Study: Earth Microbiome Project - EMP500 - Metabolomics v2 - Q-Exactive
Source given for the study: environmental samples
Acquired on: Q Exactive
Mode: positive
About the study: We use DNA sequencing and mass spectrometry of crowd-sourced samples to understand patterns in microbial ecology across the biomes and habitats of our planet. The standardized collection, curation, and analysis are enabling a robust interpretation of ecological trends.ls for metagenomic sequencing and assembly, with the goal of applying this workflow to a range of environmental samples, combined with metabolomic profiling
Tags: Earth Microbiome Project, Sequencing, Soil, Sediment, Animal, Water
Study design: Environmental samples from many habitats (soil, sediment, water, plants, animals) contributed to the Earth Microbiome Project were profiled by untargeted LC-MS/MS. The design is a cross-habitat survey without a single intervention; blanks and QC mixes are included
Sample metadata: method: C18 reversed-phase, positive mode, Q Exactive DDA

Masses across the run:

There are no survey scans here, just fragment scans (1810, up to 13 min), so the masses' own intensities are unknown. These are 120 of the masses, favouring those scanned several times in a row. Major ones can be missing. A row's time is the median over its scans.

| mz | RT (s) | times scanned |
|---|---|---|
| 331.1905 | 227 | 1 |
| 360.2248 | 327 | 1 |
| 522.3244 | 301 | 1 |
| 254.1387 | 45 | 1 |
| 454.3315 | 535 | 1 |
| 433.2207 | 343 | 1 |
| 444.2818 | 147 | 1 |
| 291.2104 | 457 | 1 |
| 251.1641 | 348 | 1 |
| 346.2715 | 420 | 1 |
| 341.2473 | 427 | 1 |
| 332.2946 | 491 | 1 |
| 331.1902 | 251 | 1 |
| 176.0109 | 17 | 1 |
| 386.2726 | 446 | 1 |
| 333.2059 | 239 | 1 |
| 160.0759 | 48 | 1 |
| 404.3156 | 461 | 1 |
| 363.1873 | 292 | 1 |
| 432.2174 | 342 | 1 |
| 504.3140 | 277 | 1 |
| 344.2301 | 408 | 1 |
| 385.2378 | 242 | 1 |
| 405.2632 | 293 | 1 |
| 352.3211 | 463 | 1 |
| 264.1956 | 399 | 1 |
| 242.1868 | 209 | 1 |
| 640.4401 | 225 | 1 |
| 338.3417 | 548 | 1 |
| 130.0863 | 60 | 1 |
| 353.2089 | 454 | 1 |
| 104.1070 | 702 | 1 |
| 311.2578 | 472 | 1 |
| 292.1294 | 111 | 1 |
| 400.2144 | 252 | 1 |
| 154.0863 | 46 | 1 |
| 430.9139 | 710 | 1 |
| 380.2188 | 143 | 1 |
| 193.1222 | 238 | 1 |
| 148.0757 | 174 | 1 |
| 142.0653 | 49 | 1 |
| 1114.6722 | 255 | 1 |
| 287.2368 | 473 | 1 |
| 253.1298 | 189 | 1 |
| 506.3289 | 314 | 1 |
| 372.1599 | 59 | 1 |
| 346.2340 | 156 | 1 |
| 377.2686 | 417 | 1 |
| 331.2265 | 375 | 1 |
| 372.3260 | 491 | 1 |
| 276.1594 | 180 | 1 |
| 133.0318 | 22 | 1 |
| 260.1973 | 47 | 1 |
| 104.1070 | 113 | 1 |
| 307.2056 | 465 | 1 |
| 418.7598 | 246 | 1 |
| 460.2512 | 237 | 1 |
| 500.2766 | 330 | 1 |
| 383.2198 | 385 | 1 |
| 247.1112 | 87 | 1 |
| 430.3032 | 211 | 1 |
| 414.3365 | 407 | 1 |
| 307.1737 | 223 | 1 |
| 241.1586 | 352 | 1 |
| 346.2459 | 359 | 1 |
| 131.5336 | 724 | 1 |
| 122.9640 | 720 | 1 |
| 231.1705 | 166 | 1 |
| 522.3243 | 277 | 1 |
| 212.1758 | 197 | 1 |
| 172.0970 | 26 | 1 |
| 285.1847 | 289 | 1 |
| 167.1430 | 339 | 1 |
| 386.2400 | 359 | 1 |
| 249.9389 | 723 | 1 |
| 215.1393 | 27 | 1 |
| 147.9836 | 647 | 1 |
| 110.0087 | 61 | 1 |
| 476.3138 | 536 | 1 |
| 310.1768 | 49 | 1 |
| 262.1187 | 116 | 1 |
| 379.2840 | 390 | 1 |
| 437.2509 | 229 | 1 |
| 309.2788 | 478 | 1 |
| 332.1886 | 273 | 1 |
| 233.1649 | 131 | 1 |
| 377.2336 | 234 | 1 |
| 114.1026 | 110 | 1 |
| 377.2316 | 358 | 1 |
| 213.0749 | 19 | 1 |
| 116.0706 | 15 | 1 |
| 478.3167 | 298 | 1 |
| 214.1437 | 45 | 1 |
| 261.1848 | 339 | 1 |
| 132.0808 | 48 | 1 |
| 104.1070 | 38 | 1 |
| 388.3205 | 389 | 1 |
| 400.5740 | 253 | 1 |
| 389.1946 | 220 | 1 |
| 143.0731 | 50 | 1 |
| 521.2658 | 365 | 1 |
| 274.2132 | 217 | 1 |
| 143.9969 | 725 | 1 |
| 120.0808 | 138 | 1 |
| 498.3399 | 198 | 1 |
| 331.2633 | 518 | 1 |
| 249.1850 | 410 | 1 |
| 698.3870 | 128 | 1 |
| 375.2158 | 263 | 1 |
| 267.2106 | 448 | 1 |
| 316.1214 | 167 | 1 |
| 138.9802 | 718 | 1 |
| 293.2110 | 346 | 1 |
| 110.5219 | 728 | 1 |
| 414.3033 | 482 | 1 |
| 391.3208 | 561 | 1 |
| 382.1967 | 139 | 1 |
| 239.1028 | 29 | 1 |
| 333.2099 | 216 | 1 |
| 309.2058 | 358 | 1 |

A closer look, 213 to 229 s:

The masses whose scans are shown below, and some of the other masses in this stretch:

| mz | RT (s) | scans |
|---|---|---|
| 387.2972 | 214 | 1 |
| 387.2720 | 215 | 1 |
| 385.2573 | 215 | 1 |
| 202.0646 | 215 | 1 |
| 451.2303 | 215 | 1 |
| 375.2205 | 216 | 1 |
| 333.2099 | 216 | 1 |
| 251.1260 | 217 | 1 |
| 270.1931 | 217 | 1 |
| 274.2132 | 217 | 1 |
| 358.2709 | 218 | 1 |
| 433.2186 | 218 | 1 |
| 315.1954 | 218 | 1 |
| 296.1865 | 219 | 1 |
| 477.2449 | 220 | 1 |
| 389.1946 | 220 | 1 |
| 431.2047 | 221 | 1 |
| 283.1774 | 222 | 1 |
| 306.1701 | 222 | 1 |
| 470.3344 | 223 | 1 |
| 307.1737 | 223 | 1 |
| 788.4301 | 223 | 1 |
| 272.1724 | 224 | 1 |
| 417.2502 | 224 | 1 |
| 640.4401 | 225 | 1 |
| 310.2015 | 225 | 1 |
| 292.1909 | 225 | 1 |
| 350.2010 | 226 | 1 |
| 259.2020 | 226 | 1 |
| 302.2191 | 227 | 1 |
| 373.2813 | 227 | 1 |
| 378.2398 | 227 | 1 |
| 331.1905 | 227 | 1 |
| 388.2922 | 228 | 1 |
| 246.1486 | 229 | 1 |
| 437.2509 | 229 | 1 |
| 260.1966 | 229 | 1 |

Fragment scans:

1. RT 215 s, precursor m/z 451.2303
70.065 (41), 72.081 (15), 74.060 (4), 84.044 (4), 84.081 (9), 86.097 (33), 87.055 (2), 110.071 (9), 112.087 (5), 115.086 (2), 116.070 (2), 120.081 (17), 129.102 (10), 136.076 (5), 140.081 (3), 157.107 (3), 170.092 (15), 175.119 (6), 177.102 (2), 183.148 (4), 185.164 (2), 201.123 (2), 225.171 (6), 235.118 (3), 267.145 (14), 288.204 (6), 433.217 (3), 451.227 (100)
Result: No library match. Candidate ion formulas, none certain: C20H31N6O6+, score 0.29. Fragments with one fitting formula: 170.092 C7H12N3O2+, 136.076 C8H10NO+, 129.102 C6H13N2O+, 120.081 C8H10N+, 115.086 C5H11N2O+, 112.087 C5H10N3+, 110.071 C5H8N3+, 87.055 C3H7N2O+, 86.097 C5H12N+, 84.081 C5H10N+, 84.044 C4H6NO+, 74.060 C3H8NO+, 72.081 C4H10N+, 70.065 C4H8N+. Possible markers: 120.081 (phenylalanine immonium), 110.071 (histidine immonium), 86.097 (leucine or isoleucine immonium).

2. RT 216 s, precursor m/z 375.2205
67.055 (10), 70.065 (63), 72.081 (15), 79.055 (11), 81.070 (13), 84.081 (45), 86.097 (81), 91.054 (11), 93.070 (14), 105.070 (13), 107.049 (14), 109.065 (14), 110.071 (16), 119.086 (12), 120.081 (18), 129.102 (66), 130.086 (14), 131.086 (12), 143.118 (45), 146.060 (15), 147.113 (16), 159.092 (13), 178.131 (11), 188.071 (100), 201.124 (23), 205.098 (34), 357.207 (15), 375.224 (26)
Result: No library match. No confident formula. Fragments with one fitting formula: 159.092 C10H11N2+, 147.113 C6H15N2O2+, 143.118 C7H15N2O+, 131.086 C10H11+, 130.086 C6H12NO2+, 129.102 C6H13N2O+, 120.081 C8H10N+, 119.086 C9H11+, 110.071 C5H8N3+, 109.065 C7H9O+, 107.049 C7H7O+, 105.070 C8H9+, 93.070 C7H9+, 91.054 C7H7+, 86.097 C5H12N+, 84.081 C5H10N+, 81.070 C6H9+, 79.055 C6H7+, 72.081 C4H10N+, 70.065 C4H8N+, 67.055 C5H7+. Possible markers: 120.081 (phenylalanine immonium), 110.071 (histidine immonium), 86.097 (leucine or isoleucine immonium).

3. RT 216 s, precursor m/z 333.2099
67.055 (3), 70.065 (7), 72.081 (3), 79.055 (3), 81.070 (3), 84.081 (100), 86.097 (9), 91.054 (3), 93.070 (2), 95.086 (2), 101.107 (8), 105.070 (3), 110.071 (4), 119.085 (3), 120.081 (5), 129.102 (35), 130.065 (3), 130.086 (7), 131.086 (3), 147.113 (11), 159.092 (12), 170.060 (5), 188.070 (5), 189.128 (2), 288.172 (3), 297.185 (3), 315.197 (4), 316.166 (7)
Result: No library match. No confident formula. Fragments with one fitting formula: 159.092 C10H11N2+, 147.113 C6H15N2O2+, 130.086 C6H12NO2+, 129.102 C6H13N2O+, 101.107 C5H13N2+, 86.097 C5H12N+, 84.081 C5H10N+, 70.065 C4H8N+. Possible markers: 84.081 (lysine or pipecolate immonium).

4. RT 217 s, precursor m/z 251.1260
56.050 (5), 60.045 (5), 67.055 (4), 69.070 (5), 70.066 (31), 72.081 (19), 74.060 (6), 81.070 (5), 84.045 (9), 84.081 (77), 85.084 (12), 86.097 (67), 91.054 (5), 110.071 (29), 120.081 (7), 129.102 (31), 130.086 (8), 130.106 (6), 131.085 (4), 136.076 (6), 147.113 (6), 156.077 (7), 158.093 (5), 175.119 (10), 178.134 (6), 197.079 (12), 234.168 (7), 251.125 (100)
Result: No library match. No confident formula. Fragments with one fitting formula: 147.113 C6H15N2O2+, 131.085 C10H11+, 130.086 C6H12NO2+, 129.102 C6H13N2O+, 120.081 C8H10N+, 110.071 C5H8N3+, 91.054 C7H7+, 86.097 C5H12N+, 84.081 C5H10N+, 84.045 C4H6NO+, 81.070 C6H9+, 74.060 C3H8NO+, 72.081 C4H10N+, 70.066 C4H8N+, 69.070 C5H9+, 67.055 C5H7+, 60.045 C2H6NO+, 56.050 C3H6N+. Possible markers: 110.071 (histidine immonium), 86.097 (leucine or isoleucine immonium), 84.081 (lysine or pipecolate immonium).

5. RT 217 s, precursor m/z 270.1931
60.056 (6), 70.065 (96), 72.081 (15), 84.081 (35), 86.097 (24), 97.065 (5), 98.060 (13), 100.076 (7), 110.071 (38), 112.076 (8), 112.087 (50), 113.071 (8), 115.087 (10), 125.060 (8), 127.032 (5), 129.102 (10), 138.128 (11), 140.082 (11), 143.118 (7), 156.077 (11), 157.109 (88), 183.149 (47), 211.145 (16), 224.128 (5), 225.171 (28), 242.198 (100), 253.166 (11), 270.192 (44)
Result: [M+H-H2O]+ of C12H25N5O3; a weak lead is CCC(C)C(NC(=O)C(N)CCCN=C(N)N)C(=O)O or something close to it. Class: Carboxylic acids and derivatives.
Assigned peaks: 70.065: C4H8N+ | 72.081: C4H10N+ (loss of C8H14N4O2) | 84.081: C5H10N+ (loss of C7H14N4O2) | 86.097: C5H12N+ (loss of C7H12N4O2) | 97.065: C6H9O+ (loss of C6H15N5O) | 98.060: C5H8NO+ (loss of C7H16N4O) | 100.076: C5H10NO+ (loss of C7H14N4O) | 110.071: C5H8N3+ (loss of C7H16N2O2) | 112.087: C5H10N3+ (loss of C7H14N2O2) | 113.071: C5H9N2O+ (loss of C7H15N3O) | 115.087: C5H11N2O+ (loss of C7H13N3O) | 125.060: C7H9O2+ (loss of C5H15N5) | 129.102: C6H13N2O+ (loss of C6H11N3O) | 138.128: C9H16N+ (loss of C3H8N4O2) | 140.082: C6H10N3O+ (loss of C6H14N2O) | 143.118: C7H15N2O+ (loss of C5H9N3O) | 156.077: C6H10N3O2+ (loss of C6H14N2) | 157.109: C6H13N4O+ (loss of C6H11NO) | 183.149: C10H19N2O+ (loss of C2H5N3O) | 211.145: C11H19N2O2+ (loss of CH5N3) | 225.171: C11H21N4O+ (loss of CH3NO) | 242.198: C11H24N5O+ (loss of CO) | 253.166: C12H21N4O2+ (loss of NH3) | 270.192: C12H24N5O2+ precursor

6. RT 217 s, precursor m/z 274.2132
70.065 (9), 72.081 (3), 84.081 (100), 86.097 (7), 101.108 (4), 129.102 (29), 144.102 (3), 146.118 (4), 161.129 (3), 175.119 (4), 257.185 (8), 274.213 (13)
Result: Ion formula C13H28N3O3+; adduct and structure open. Class: Carboxylic acids and derivatives.
Assigned peaks: 70.065: C4H8N+ | 84.081: C5H10N+ (loss of C8H18N2O3) | 86.097: C5H12N+ (loss of C8H16N2O3) | 101.108: C5H13N2+ (loss of C8H15NO3) | 129.102: C6H13N2O+ (loss of C7H15NO2) | 257.185: C13H25N2O3+ (loss of NH3) | 274.213: C13H28N3O3+ precursor

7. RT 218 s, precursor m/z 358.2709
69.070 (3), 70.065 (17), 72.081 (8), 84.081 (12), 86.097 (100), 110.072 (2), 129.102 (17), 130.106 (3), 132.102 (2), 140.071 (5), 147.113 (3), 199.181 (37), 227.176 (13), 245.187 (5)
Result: Ion C18H36N3O4+, likely [M+H]+ of C18H35N3O4; structure open.
Assigned peaks: 70.065: C4H8N+ | 72.081: C4H10N+ | 84.081: C5H10N+ | 86.097: C5H12N+ | 129.102: C6H13N2O+ | 140.071: C7H10NO2+ | 199.181: C11H23N2O+ (loss of C7H13NO3) | 227.176: C12H23N2O2+ (loss of C6H13NO2)
Candidates for C18H35N3O4 [M+H]+, with the chance of each: Leu-leu-leu, CC(C)CC(N)C(=O)NC(CC(C)C)C(=O)NC(CC(C)C)C(=O)O (0.15) | Ile-Ile-Ile, CCC(C)C(N)C(=O)NC(C(=O)NC(C(=O)O)C(C)CC)C(C)CC (0.04) | something else (0.81)

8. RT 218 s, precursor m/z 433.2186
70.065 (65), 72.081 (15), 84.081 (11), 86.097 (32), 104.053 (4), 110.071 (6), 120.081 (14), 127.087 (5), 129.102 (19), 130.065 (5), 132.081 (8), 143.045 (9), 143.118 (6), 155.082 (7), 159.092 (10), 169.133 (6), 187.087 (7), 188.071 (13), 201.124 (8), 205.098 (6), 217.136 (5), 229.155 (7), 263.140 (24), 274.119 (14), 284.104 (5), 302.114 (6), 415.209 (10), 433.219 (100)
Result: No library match. Candidate ion formulas, none certain: C20H29N6O5+, score 0.13. Neutral losses: H2O to 415.209. Fragments with one fitting formula: 169.133 C9H17N2O+, 159.092 C10H11N2+, 155.082 C7H11N2O2+, 143.118 C7H15N2O+, 143.045 C5H7N2O3+, 132.081 C9H10N+, 130.065 C9H8N+, 129.102 C6H13N2O+, 127.087 C6H11N2O+, 120.081 C8H10N+, 110.071 C5H8N3+, 86.097 C5H12N+, 84.081 C5H10N+, 72.081 C4H10N+, 70.065 C4H8N+. Possible markers: 120.081 (phenylalanine immonium), 86.097 (leucine or isoleucine immonium), 84.081 (lysine or pipecolate immonium).

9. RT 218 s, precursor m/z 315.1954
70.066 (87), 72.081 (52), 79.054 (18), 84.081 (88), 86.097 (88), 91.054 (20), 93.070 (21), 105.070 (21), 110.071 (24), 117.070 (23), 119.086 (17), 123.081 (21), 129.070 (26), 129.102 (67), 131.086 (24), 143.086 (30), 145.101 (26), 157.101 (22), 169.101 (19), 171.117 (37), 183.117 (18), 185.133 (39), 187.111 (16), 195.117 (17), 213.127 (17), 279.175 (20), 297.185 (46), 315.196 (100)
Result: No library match. No confident formula. Neutral losses: H2O to 297.185, 2 H2O to 279.175. Fragments with one fitting formula: 171.117 C13H15+, 169.101 C13H13+, 157.101 C12H13+, 145.101 C11H13+, 143.086 C11H11+, 131.086 C10H11+, 129.102 C6H13N2O+, 129.070 C10H9+, 123.081 C8H11O+, 119.086 C9H11+, 117.070 C9H9+, 110.071 C5H8N3+, 105.070 C8H9+, 93.070 C7H9+, 91.054 C7H7+, 86.097 C5H12N+, 84.081 C5H10N+, 79.054 C6H7+, 72.081 C4H10N+, 70.066 C4H8N+. Possible markers: 110.071 (histidine immonium), 91.054 (benzyl or tropylium), 86.097 (leucine or isoleucine immonium).

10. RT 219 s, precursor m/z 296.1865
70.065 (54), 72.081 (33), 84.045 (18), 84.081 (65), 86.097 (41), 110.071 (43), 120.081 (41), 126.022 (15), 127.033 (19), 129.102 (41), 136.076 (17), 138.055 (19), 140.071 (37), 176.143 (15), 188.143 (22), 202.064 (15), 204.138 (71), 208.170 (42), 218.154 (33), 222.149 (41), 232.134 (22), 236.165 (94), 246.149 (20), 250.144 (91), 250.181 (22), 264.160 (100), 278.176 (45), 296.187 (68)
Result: Tentative composition C16H26NO4+.
Assigned peaks: 70.065: C4H8N+ | 72.081: C4H10N+ | 84.045: C4H6NO+ | 84.081: C5H10N+ | 86.097: C5H12N+ | 120.081: C8H10N+ (loss of C8H16O4) | 136.076: C8H10NO+ (loss of C8H16O3) | 138.055: C7H8NO2+ (loss of C9H18O2) | 140.071: C7H10NO2+ (loss of C9H16O2) | 176.143: C12H18N+ (loss of C4H8O4) | 188.143: C13H18N+ (loss of C3H8O4) | 204.138: C13H18NO+ (loss of C3H8O3) | 208.170: C13H22NO+ (loss of C3H4O3) | 218.154: C14H20NO+ (loss of C2H6O3) | 222.149: C13H20NO2+ (loss of C3H6O2) | 232.134: C14H18NO2+ | 236.165: C14H22NO2+ (loss of C2H4O2) | 246.149: C15H20NO2+ | 250.144: C14H20NO3+ (loss of C2H6O) | 250.181: C15H24NO2+ (loss of CH2O2) | 264.160: C15H22NO3+ (loss of CH4O) | 278.176: C16H24NO3+ (loss of H2O) | 296.187: C16H26NO4+ precursor

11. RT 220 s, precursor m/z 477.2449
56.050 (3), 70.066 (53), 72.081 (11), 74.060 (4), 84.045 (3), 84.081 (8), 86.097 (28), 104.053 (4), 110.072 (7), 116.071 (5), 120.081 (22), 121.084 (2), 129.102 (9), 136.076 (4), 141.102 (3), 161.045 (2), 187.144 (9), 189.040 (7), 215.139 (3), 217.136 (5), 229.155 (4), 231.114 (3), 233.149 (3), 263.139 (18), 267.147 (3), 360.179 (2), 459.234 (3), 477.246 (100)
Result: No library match. Candidate ion formulas, none certain: C22H33N6O6+, score 0.14. Fragments with one fitting formula: 136.076 C8H10NO+, 129.102 C6H13N2O+, 120.081 C8H10N+, 116.071 C5H10NO2+, 110.072 C5H8N3+, 86.097 C5H12N+, 84.081 C5H10N+, 84.045 C4H6NO+, 74.060 C3H8NO+, 72.081 C4H10N+, 70.066 C4H8N+. Possible markers: 120.081 (phenylalanine immonium), 86.097 (leucine or isoleucine immonium), 70.066 (proline immonium).

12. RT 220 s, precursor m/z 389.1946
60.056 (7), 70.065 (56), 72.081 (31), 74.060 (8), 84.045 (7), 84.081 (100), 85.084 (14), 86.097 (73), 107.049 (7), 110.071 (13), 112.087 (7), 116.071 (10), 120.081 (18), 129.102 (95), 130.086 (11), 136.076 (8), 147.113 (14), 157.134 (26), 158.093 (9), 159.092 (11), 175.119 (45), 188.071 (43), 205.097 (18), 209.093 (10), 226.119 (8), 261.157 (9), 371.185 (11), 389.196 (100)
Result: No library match. No confident formula. Neutral losses: H2O to 371.185. Fragments with one fitting formula: 159.092 C10H11N2+, 157.134 C8H17N2O+, 147.113 C6H15N2O2+, 136.076 C8H10NO+, 130.086 C6H12NO2+, 129.102 C6H13N2O+, 120.081 C8H10N+, 116.071 C5H10NO2+, 112.087 C5H10N3+, 110.071 C5H8N3+, 107.049 C7H7O+, 86.097 C5H12N+, 84.081 C5H10N+, 84.045 C4H6NO+, 74.060 C3H8NO+, 72.081 C4H10N+, 70.065 C4H8N+. Possible markers: 120.081 (phenylalanine immonium), 86.097 (leucine or isoleucine immonium), 84.081 (lysine or pipecolate immonium).

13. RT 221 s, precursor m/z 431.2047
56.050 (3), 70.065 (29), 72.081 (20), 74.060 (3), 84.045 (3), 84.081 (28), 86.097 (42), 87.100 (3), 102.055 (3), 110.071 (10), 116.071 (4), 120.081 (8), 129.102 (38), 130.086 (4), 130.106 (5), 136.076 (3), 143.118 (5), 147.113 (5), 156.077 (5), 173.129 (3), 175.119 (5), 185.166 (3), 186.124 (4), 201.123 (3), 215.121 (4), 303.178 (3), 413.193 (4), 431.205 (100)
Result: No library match. No confident formula. Neutral losses: H2O to 413.193. Fragments with one fitting formula: 173.129 C8H17N2O2+, 147.113 C6H15N2O2+, 143.118 C7H15N2O+, 136.076 C8H10NO+, 130.086 C6H12NO2+, 129.102 C6H13N2O+, 120.081 C8H10N+, 116.071 C5H10NO2+, 110.071 C5H8N3+, 102.055 C4H8NO2+, 86.097 C5H12N+, 84.081 C5H10N+, 84.045 C4H6NO+, 74.060 C3H8NO+, 72.081 C4H10N+, 70.065 C4H8N+, 56.050 C3H6N+. Possible markers: 120.081 (phenylalanine immonium), 110.071 (histidine immonium), 86.097 (leucine or isoleucine immonium).

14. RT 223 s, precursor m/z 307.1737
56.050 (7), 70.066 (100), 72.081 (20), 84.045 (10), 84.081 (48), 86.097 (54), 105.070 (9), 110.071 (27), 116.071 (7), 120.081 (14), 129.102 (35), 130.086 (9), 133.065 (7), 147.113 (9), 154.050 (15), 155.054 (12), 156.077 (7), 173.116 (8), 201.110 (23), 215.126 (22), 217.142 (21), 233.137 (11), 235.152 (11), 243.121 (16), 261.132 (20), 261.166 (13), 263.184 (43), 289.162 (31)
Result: Tentative composition C17H24NO4+. The selected precursor is its M+1 isotope peak.

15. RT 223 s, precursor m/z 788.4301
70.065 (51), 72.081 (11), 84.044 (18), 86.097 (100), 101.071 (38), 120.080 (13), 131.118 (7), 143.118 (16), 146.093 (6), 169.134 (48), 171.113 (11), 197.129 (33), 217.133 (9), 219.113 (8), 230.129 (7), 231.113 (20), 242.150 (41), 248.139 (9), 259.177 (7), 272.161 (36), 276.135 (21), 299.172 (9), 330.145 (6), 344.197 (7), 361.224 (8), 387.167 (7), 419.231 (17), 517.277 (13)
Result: Ion C37H58N9O10+, likely [M+H]+ of C37H57N9O10; structure open. Class: Polypeptides.
Assigned peaks: 70.065: C4H8N+ | 72.081: C4H10N+ | 84.044: C4H6NO+ | 86.097: C5H12N+ | 101.071: C4H9N2O+ | 120.080: C8H10N+ | 131.118: C6H15N2O+ | 143.118: C7H15N2O+ | 146.093: C5H12N3O2+ | 169.134: C9H17N2O+ | 171.113: C8H15N2O2+ | 197.129: C10H17N2O2+ | 217.133: C13H17N2O+ | 219.113: C12H15N2O2+ | 230.129: C13H16N3O+ | 231.113: C13H15N2O2+ | 242.150: C11H20N3O3+ | 248.139: C13H18N3O2+ | 259.177: C11H23N4O3+ | 272.161: C12H22N3O4+ | 276.135: C14H18N3O3+ | 344.197: C19H26N3O3+ | 361.224: C19H29N4O3+ | 419.231: C22H27N8O+

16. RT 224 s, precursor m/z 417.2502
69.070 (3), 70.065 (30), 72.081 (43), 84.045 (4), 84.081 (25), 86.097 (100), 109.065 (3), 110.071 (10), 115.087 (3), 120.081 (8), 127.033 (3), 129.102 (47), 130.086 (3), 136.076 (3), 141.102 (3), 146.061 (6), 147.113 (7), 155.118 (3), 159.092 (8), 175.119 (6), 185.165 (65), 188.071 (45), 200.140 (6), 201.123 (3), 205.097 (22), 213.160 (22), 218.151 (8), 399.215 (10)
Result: [M+H]+ of C22H32N4O4; a weak lead is CCC(C)C(N)C(=O)NC(C(=O)NC(Cc1c[nH]c2ccccc12)C(=O)O)C(C)C or something close to it. Class: Polypeptides.
Assigned peaks: 70.065: C4H8N+ | 72.081: C4H10N+ | 84.081: C5H10N+ | 86.097: C5H12N+ | 110.071: C5H8N3+ | 120.081: C8H10N+ | 129.102: C6H13N2O+ | 146.061: C9H8NO+ | 147.113: C6H15N2O2+ | 159.092: C10H11N2+ | 175.119: C6H15N4O2+ | 185.165: C10H21N2O+ | 188.071: C11H10NO2+ | 200.140: C9H18N3O2+ | 205.097: C11H13N2O2+ | 213.160: C11H21N2O2+ | 218.151: C9H20N3O3+ (loss of C13H13NO) | 399.215: C22H29N3O4+•
Candidates for C22H32N4O4 [M+H]+, with the chance of each: CCC(C)C(N)C(=O)NC(C(=O)NC(Cc1c[nH]c2ccccc12)C(=O)O)C(C)C (0.07) | CCC(C)C(NC(=O)C(N)C(C)C)C(=O)NC(Cc1c[nH]c2ccccc12)C(=O)O (0.07) | CC(C)CC(N)C(=O)NC(C(=O)NC(Cc1c[nH]c2ccccc12)C(=O)O)C(C)C (0.07) | something else (0.79)

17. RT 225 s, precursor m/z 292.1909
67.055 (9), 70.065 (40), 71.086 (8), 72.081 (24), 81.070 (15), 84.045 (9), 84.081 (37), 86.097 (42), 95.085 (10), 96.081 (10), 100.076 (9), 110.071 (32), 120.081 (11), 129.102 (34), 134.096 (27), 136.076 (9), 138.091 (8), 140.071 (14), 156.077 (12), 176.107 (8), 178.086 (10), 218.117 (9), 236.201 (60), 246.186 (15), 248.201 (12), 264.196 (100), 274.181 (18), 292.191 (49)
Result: Ion formula C17H26NO3+; adduct and structure open.
Assigned peaks: 67.055: C5H7+ | 70.065: C4H8N+ | 71.086: C5H11+ | 72.081: C4H10N+ | 81.070: C6H9+ | 84.045: C4H6NO+ | 84.081: C5H10N+ | 86.097: C5H12N+ | 95.085: C7H11+ (loss of C10H15NO3) | 96.081: C6H10N+ (loss of C11H16O3) | 100.076: C5H10NO+ (loss of C12H16O2) | 120.081: C8H10N+ (loss of C9H16O3) | 134.096: C9H12N+ (loss of C8H14O3) | 136.076: C8H10NO+ (loss of C9H16O2) | 138.091: C8H12NO+ (loss of C9H14O2) | 140.071: C7H10NO2+ (loss of C10H16O) | 176.107: C11H14NO+ (loss of C6H12O2) | 178.086: C10H12NO2+ (loss of C7H14O) | 218.117: C13H16NO2+ (loss of C4H10O) | 236.201: C15H26NO+ (loss of C2O2) | 246.186: C16H24NO+ (loss of CH2O2) | 248.201: C16H26NO+ (loss of CO2) | 264.196: C16H26NO2+ (loss of CO) | 274.181: C17H24NO2+ (loss of H2O) | 292.191: C17H26NO3+ precursor

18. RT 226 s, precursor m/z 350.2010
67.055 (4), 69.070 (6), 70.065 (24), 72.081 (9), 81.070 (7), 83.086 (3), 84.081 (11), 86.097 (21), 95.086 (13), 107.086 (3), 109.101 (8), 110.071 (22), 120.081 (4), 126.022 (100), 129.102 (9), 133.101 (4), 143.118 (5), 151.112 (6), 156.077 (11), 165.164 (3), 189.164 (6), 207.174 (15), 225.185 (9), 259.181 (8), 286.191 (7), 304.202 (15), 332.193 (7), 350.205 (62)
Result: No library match. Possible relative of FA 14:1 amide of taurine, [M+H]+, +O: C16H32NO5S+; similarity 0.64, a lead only. No confident formula. Fragments with one fitting formula: 151.112 C10H15O+, 143.118 C7H15N2O+, 129.102 C6H13N2O+, 110.071 C5H8N3+, 109.101 C8H13+, 95.086 C7H11+, 86.097 C5H12N+, 84.081 C5H10N+, 81.070 C6H9+, 72.081 C4H10N+, 70.065 C4H8N+, 69.070 C5H9+. Possible markers: 110.071 (histidine immonium), 86.097 (leucine or isoleucine immonium), 70.065 (proline immonium).

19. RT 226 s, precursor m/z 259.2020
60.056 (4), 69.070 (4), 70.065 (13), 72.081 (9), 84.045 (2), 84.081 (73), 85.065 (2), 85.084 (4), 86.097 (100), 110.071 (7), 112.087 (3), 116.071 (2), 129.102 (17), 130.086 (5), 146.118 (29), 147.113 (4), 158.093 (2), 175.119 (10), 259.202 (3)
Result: Ion C13H27N2O3+, likely [M+H]+ of C13H26N2O3; structure open. Class: Carboxylic acids and derivatives.
Assigned peaks: 69.070: C5H9+ (loss of C8H18N2O3) | 70.065: C4H8N+ (loss of C9H19NO3) | 72.081: C4H10N+ (loss of C9H17NO3) | 84.081: C5H10N+ (loss of C8H17NO3) | 86.097: C5H12N+ (loss of C8H15NO3) | 129.102: C6H13N2O+ (loss of C7H14O2) | 130.086: C6H12NO2+ (loss of C7H15NO) | 146.118: C7H16NO2+ (loss of C6H11NO) | 259.202: C13H27N2O3+ precursor

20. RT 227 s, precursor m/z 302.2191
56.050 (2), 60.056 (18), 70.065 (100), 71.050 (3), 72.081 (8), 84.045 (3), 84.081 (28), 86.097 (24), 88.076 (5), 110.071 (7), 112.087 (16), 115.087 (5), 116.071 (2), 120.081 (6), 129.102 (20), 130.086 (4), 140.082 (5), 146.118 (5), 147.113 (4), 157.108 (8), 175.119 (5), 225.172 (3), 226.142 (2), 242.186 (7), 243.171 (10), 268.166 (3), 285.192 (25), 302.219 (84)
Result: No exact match. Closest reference: 2-(2-amino-5-carbamimidamidopentanamido)-3-methylpentanoic acid, CCC(C)C(NC(=O)C(N)CCCN=C(N)N)C(=O)O ([M+H]+ 288.2030), shifted by +14.0157 (+CH2). Formula C13H27N5O3, [M+H]+. The link is tentative.
Assigned peaks: 70.065: C4H8N+ | 71.050: C4H7O+ | 72.081: C4H10N+ | 84.081: C5H10N+ | 86.097: C5H12N+ | 88.076: C4H10NO+ | 112.087: C5H10N3+ (loss of C8H18N2O3) | 115.087: C5H11N2O+ (loss of C8H17N3O2) | 116.071: C5H10NO2+ (loss of C8H18N4O) | 129.102: C6H13N2O+ (loss of C7H15N3O2) | 130.086: C6H12NO2+ (loss of C7H16N4O) | 140.082: C6H10N3O+ (loss of C7H18N2O2) | 157.108: C6H13N4O+ (loss of C7H15NO2) | 175.119: C6H15N4O2+ (loss of C7H13NO) | 225.172: C11H21N4O+ (loss of C2H7NO2) | 242.186: C12H24N3O2+ (loss of CH4N2O) | 243.171: C12H23N2O3+ (loss of CH5N3) | 285.192: C13H25N4O3+ (loss of NH3) | 302.219: C13H28N5O3+ precursor

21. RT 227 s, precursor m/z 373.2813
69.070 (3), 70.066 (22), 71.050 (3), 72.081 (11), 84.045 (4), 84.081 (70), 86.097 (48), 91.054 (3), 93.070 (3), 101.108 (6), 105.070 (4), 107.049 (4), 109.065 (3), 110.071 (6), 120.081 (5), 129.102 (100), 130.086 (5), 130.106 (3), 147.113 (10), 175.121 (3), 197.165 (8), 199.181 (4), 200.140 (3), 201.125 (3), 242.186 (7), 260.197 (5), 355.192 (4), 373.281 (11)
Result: [M+H]+ of C18H36N4O4; a weak lead is Lys-Ile-Leu, CCC(C)C(NC(=O)C(N)CCCCN)C(=O)NC(CC(C)C)C(=O)O or something close to it. Class: Polypeptides.
Assigned peaks: 70.066: C4H8N+ | 72.081: C4H10N+ | 84.081: C5H10N+ | 86.097: C5H12N+ | 101.108: C5H13N2+ | 107.049: C7H7O+ | 110.071: C5H8N3+ | 120.081: C8H10N+ | 129.102: C6H13N2O+ | 130.086: C6H12NO2+ | 147.113: C6H15N2O2+ | 197.165: C11H21N2O+ (loss of C7H16N2O3) | 199.181: C11H23N2O+ (loss of C7H14N2O3) | 242.186: C12H24N3O2+ (loss of C6H13NO2) | 260.197: C12H26N3O3+ (loss of C6H11NO) | 373.281: C18H37N4O4+ precursor

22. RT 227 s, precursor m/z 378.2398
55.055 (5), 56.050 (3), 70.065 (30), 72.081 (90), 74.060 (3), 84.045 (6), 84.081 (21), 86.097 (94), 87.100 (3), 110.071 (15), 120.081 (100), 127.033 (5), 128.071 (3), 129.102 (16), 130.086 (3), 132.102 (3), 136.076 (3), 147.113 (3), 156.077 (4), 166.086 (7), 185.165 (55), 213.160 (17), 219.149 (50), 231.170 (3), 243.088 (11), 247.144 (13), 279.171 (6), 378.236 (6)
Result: Ion C20H32N3O4+, likely [M+H]+ of C20H31N3O4; structure open. Class: Polypeptides.
Assigned peaks: 55.055: C4H7+ | 70.065: C4H8N+ | 72.081: C4H10N+ | 84.045: C4H6NO+ | 84.081: C5H10N+ | 86.097: C5H12N+ | 110.071: C5H8N3+ | 120.081: C8H10N+ | 129.102: C6H13N2O+ | 156.077: C6H10N3O2+ | 166.086: C9H12NO2+ | 185.165: C10H21N2O+ (loss of C10H11NO3) | 213.160: C11H21N2O2+ (loss of C9H11NO2) | 219.149: C13H19N2O+ (loss of C7H13NO3) | 247.144: C14H19N2O2+ (loss of C6H13NO2) | 279.171: C15H23N2O3+ (loss of C5H9NO) | 378.236: C20H32N3O4+ precursor
Candidates for C20H31N3O4 [M+H]+, with the chance of each: Val-Leu-Phe, CC(C)CC(NC(=O)C(N)C(C)C)C(=O)NC(Cc1ccccc1)C(=O)O (0.19) | Val-Ile-Phe, CCC(C)C(NC(=O)C(N)C(C)C)C(=O)NC(Cc1ccccc1)C(=O)O (0.08) | something else (0.73)

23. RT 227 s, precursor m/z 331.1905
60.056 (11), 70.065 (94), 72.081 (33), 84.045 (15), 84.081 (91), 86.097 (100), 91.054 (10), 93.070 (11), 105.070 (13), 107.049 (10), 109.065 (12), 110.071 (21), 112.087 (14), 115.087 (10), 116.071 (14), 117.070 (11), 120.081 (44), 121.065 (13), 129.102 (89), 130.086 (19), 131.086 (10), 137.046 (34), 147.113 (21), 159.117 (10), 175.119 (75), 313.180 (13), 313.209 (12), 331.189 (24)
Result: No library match. No confident formula. Neutral losses: H2O to 313.180. Fragments with one fitting formula: 159.117 C12H15+, 147.113 C6H15N2O2+, 131.086 C10H11+, 130.086 C6H12NO2+, 129.102 C6H13N2O+, 121.065 C8H9O+, 120.081 C8H10N+, 117.070 C9H9+, 116.071 C5H10NO2+, 115.087 C5H11N2O+, 112.087 C5H10N3+, 110.071 C5H8N3+, 109.065 C7H9O+, 107.049 C7H7O+, 105.070 C8H9+, 93.070 C7H9+, 91.054 C7H7+, 86.097 C5H12N+, 84.081 C5H10N+, 84.045 C4H6NO+, 72.081 C4H10N+, 70.065 C4H8N+. Possible markers: 120.081 (phenylalanine immonium), 110.071 (histidine immonium), 86.097 (leucine or isoleucine immonium).

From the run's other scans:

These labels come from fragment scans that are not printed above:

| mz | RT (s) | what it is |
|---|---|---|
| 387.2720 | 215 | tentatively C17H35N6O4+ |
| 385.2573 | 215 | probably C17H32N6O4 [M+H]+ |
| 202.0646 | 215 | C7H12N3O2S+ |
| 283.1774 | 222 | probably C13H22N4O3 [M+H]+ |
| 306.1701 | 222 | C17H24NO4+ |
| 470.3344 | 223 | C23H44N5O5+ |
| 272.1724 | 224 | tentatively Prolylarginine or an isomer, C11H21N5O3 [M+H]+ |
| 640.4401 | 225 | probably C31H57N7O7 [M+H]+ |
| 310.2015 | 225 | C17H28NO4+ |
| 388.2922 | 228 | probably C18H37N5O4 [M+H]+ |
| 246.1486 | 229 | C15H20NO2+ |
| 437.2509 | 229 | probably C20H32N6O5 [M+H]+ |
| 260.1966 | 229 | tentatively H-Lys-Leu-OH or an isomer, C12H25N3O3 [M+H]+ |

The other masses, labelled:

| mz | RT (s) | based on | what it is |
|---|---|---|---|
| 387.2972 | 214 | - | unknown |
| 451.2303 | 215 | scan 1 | unknown |
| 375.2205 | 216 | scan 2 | unknown |
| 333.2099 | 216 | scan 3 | unknown |
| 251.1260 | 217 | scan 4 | unknown |
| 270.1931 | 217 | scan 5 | tentatively CCC(C)C(NC(=O)C(N)CCCN=C(N)N)C(=O)O or an isomer, C12H25N5O3 [M+H-H2O]+ |
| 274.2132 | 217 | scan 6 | C13H28N3O3+ |
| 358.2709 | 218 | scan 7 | probably C18H35N3O4 [M+H]+ |
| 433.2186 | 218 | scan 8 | unknown |
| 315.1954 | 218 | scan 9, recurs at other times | unknown (perhaps background, or a peak's tail) |
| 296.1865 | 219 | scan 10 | tentatively C16H26NO4+ |
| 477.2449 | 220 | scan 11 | unknown |
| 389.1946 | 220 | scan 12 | unknown |
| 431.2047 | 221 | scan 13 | unknown |
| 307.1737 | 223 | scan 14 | perhaps an isotope peak of C17H24NO4+ |
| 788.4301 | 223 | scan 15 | probably C37H57N9O10 [M+H]+ |
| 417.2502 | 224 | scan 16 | tentatively CCC(C)C(N)C(=O)NC(C(=O)NC(Cc1c[nH]c2ccccc12)C(=O)O)C(C)C or an isomer, C22H32N4O4 [M+H]+ |
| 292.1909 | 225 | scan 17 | C17H26NO3+ |
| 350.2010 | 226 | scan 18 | unknown |
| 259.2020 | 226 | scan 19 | probably C13H26N2O3 [M+H]+ |
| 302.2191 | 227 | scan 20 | probably C13H27N5O3 [M+H]+ |
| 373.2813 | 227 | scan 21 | tentatively Lys-Ile-Leu or an isomer, C18H36N4O4 [M+H]+ |
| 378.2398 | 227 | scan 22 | probably C20H31N3O4 [M+H]+ |
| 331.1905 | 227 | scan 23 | unknown |